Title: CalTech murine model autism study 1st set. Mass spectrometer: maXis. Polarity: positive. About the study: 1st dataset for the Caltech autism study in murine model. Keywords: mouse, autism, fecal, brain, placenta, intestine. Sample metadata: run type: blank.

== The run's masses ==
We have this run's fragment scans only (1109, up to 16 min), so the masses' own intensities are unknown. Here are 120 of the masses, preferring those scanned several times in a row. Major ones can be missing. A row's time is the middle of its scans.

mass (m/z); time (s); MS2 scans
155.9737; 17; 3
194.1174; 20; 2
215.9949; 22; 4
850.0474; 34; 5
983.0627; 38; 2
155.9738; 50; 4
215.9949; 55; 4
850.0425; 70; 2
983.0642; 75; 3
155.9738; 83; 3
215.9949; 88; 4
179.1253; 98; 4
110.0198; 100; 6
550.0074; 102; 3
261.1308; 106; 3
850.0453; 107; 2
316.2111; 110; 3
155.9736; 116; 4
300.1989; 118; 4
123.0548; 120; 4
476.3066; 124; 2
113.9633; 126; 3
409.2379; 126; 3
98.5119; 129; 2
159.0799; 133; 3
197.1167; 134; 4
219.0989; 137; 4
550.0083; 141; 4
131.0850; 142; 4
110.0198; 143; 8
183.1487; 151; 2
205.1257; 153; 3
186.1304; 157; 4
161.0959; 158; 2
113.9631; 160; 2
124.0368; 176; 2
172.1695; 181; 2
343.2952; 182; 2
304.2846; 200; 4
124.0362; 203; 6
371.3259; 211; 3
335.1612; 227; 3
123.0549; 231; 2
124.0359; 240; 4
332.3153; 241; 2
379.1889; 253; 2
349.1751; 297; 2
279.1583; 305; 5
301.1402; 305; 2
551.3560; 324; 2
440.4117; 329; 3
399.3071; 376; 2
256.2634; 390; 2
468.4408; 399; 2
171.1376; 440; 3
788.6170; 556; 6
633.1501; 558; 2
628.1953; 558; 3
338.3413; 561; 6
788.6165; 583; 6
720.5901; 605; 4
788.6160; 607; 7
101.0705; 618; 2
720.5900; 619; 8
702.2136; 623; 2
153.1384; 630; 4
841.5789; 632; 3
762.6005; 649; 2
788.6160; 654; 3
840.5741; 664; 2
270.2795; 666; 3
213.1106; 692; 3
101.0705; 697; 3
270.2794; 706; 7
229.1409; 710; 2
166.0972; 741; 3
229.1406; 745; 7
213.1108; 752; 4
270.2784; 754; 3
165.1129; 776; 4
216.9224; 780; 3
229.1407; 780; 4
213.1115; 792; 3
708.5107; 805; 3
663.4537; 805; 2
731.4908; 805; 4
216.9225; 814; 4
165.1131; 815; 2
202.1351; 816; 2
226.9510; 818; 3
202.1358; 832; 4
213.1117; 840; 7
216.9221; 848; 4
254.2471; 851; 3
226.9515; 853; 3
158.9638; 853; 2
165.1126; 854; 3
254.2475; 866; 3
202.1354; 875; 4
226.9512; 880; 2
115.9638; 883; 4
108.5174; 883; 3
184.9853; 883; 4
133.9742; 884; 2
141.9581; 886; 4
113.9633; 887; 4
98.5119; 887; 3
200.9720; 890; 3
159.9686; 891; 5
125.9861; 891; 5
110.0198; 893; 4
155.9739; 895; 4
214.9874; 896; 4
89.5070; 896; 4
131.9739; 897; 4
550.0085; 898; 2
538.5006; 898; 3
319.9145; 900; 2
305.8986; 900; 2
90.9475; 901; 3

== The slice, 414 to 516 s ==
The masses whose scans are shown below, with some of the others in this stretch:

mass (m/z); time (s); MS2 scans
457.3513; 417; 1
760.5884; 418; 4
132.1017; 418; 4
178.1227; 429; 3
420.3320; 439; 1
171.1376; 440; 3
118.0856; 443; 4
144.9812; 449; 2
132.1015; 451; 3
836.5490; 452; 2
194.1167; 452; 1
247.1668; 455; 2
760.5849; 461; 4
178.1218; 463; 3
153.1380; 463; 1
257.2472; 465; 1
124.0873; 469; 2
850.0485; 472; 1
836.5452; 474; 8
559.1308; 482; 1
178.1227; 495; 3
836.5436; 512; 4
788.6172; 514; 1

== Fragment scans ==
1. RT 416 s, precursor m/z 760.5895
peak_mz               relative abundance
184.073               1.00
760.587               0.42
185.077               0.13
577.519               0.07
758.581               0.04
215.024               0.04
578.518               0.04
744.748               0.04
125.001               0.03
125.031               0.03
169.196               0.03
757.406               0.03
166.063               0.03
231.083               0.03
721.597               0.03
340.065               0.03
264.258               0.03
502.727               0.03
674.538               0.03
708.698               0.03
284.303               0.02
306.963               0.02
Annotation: A weak lead: PC 34:1, C42H82NO8P, [M+H]+.
Peak formulas, by exact mass: m/z 184.073 C5H15NO4P+ | m/z 577.519 C37H69O4+

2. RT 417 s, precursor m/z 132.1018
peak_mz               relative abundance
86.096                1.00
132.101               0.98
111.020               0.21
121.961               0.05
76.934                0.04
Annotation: Tentatively Leucine, CC(C)CC(N)C(=O)O or a related isomer (C6H13NO2, [M+H]+).
Peak formulas, by exact mass: m/z 86.096 C5H12N+ loss of CH2O2 | m/z 132.101 C6H14NO2+ (precursor)

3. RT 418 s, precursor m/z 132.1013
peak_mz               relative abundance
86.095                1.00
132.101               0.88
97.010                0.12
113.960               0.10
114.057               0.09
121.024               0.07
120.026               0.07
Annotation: Likely formula C6H13NO2 ([M+H]+, ion C6H14NO2+). A better scan would help confirm this.
Peak formulas, by exact mass: m/z 86.095 C5H12N+ loss of CH2O2 | m/z 132.101 C6H14NO2+ (precursor)
Candidates for C6H13NO2 [M+H]+, with the chance of each: Isoleucine, CCC(C)C(N)C(=O)O: 11% | Leucine, CC(C)CC(N)C(=O)O: 4% | not listed: 85%

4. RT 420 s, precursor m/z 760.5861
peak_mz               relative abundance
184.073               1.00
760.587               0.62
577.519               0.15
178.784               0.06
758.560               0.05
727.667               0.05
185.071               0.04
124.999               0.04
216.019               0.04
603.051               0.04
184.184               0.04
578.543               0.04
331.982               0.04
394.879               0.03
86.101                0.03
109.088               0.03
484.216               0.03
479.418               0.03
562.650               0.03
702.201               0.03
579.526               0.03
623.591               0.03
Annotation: Level 3: PC 34:1 | C42H82NO8P | [M+H]+.
Peak formulas, by exact mass: m/z 124.999 C2H6O4P+ | m/z 184.073 C5H15NO4P+ | m/z 760.587 C42H83NO8P+ (precursor)

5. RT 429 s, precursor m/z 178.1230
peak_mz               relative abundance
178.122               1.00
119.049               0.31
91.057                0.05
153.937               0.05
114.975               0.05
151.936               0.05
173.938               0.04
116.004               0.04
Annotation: Ion formula probably C11H16NO+.
Peak formulas, by exact mass: m/z 119.049 C8H7O+ loss of C3H9N | m/z 178.122 C11H16NO+ (precursor)

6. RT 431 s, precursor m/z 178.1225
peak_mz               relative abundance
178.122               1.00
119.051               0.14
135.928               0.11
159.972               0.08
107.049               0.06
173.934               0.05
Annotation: Ion formula probably C11H16NO+.

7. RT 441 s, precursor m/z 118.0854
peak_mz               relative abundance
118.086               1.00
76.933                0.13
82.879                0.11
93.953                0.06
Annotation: Ion formula probably C5H12NO2+. A better scan would help confirm this.

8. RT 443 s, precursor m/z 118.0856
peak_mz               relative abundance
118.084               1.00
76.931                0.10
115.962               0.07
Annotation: Ion formula probably C5H12NO2+. A better scan would help confirm this.

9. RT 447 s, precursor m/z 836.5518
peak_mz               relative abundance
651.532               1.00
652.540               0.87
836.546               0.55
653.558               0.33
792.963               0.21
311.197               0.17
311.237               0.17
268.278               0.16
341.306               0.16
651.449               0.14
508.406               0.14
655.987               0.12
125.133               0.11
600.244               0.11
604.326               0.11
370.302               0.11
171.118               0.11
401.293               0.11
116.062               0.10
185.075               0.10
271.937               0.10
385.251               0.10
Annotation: No formula scored well. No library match.

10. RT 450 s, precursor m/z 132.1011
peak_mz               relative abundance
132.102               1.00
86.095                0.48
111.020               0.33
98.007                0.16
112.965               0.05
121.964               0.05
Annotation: Likely formula C6H13NO2 ([M+H]+, ion C6H14NO2+).

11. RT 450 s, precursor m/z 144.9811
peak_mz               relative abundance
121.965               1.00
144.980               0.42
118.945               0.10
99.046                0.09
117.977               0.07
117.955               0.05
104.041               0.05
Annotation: Reads as inorganic or metal-containing ion.

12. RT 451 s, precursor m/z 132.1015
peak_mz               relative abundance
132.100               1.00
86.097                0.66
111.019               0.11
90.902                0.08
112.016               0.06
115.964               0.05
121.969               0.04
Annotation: Likely formula C6H13NO2 ([M+H]+, ion C6H14NO2+). A better scan would help confirm this.
Peak formulas, by exact mass: m/z 86.097 C5H12N+ loss of CH2O2 | m/z 132.100 C6H14NO2+ (precursor)
Candidates for C6H13NO2 [M+H]+, with the chance of each: Isoleucine, CCC(C)C(N)C(=O)O: 23% | Leucine, CC(C)CC(N)C(=O)O: 4% | not listed: 73%

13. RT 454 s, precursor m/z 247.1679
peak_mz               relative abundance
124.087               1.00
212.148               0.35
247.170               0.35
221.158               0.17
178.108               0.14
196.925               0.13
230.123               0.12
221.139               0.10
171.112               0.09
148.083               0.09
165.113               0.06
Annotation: Ion formula probably C12H19N6+. This spectrum alone may not be enough to confirm it.
Peak formulas, by exact mass: m/z 124.087 C6H10N3+ | m/z 165.113 C8H13N4+ loss of C4H6N2 | m/z 178.108 C8H12N5+ loss of C4H7N

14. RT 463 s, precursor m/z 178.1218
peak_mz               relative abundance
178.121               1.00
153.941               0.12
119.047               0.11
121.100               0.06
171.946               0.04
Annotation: Ion formula probably C11H16NO+. A better scan would help confirm this.

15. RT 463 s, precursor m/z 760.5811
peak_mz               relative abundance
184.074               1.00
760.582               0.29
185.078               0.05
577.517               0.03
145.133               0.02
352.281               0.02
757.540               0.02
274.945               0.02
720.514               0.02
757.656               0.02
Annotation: PC 34:1, C42H82NO8P, [M+H]+; phosphatidylcholine by its class-specific fragments.

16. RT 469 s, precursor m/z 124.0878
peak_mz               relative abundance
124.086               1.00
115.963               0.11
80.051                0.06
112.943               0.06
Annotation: Ion formula probably C6H10N3+. A better scan would help confirm this.

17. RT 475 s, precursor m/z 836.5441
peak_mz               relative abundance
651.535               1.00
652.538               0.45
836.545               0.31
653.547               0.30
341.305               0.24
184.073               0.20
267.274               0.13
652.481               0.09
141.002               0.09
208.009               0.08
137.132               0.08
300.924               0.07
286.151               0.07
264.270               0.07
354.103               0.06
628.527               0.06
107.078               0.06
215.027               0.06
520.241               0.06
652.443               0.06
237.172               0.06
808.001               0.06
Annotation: [M+H]+ of PS 40:6, C46H78NO10P (rule-based lipid annotation).
Peak formulas, by exact mass: m/z 137.132 C10H17+ | m/z 341.305 C21H41O3+ | m/z 628.527 C40H70NO4+ | m/z 652.481 C41H67NO3P+ | m/z 653.547 C43H73O4+ | m/z 836.545 C46H79NO10P+ (precursor)

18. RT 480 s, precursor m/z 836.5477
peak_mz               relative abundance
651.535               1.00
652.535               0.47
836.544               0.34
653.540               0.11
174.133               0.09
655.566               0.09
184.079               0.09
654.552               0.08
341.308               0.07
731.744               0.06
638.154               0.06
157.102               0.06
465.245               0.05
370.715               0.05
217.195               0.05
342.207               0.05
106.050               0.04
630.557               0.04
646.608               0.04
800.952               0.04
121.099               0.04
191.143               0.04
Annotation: The ion is C46H79NO10P+. A better scan would help confirm this.
Peak formulas, by exact mass: m/z 106.050 C3H8NO3+ | m/z 191.143 C13H19O+ | m/z 217.195 C16H25+ | m/z 342.207 C21H28NO3+ | m/z 655.566 C43H75O4+ | m/z 836.544 C46H79NO10P+ (precursor)

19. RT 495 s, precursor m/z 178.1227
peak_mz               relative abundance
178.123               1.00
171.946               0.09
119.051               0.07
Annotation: Ion formula probably C11H16NO+. A better scan would help confirm this.

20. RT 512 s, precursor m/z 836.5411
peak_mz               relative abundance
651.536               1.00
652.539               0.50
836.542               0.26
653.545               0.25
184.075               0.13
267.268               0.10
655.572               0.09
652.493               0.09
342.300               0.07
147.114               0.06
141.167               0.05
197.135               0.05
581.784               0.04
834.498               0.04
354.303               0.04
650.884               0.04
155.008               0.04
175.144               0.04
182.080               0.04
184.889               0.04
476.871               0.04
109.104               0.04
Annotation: Lipid: PS 40:6 (C46H78NO10P, [M+H]+).
Peak formulas, by exact mass: m/z 267.268 C18H35O+ | m/z 342.300 C20H40NO3+ | m/z 652.539 C39H75NO4P+ | m/z 836.542 C46H79NO10P+ (precursor)

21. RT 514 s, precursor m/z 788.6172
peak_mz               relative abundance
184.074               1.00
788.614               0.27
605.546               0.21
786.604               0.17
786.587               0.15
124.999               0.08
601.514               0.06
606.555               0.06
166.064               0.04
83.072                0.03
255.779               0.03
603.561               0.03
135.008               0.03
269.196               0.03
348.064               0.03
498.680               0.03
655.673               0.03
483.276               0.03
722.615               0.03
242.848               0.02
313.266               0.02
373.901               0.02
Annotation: phosphatidylcholine; PC 36:1; C44H86NO8P; [M+H]+.
Peak formulas, by exact mass: m/z 124.999 C2H6O4P+ | m/z 166.064 C12H8N+ | m/z 184.074 C5H15NO4P+ | m/z 605.546 C39H73O4+ | m/z 788.614 C44H87NO8P+ (precursor)

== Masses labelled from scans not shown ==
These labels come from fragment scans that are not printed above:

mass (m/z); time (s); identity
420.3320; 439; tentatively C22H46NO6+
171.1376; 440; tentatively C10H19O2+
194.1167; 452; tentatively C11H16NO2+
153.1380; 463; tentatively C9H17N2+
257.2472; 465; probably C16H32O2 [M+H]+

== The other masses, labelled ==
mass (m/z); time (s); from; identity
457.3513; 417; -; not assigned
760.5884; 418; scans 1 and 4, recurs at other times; PC 34:1, C42H82NO8P [M+H]+ (perhaps background, or a peak's tail)
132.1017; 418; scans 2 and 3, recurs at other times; tentatively Leucine or an isomer, C6H13NO2 [M+H]+ (perhaps background, or a peak's tail)
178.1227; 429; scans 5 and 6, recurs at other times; tentatively C11H16NO+ (perhaps background, or a peak's tail)
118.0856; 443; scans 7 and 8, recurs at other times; tentatively C5H12NO2+ (perhaps background, or a peak's tail)
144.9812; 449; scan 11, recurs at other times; probably an inorganic or metal-containing ion (perhaps background, or a peak's tail)
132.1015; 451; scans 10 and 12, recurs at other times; probably C6H13NO2 [M+H]+ (perhaps background, or a peak's tail)
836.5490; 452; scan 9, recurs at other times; not assigned (perhaps background, or a peak's tail)
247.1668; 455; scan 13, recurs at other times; tentatively C12H19N6+ (perhaps background, or a peak's tail)
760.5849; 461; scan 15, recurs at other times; PC 34:1, C42H82NO8P [M+H]+ (perhaps background, or a peak's tail)
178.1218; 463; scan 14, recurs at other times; tentatively C11H16NO+ (perhaps background, or a peak's tail)
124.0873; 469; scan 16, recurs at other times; tentatively C6H10N3+ (perhaps background, or a peak's tail)
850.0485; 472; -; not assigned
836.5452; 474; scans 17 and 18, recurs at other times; PS 40:6, C46H78NO10P [M+H]+ (perhaps background, or a peak's tail)
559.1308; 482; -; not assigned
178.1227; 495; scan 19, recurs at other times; tentatively C11H16NO+ (perhaps background, or a peak's tail)
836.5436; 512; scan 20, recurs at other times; PS 40:6, C46H78NO10P [M+H]+ (perhaps background, or a peak's tail)
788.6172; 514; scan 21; PC 36:1, C44H86NO8P [M+H]+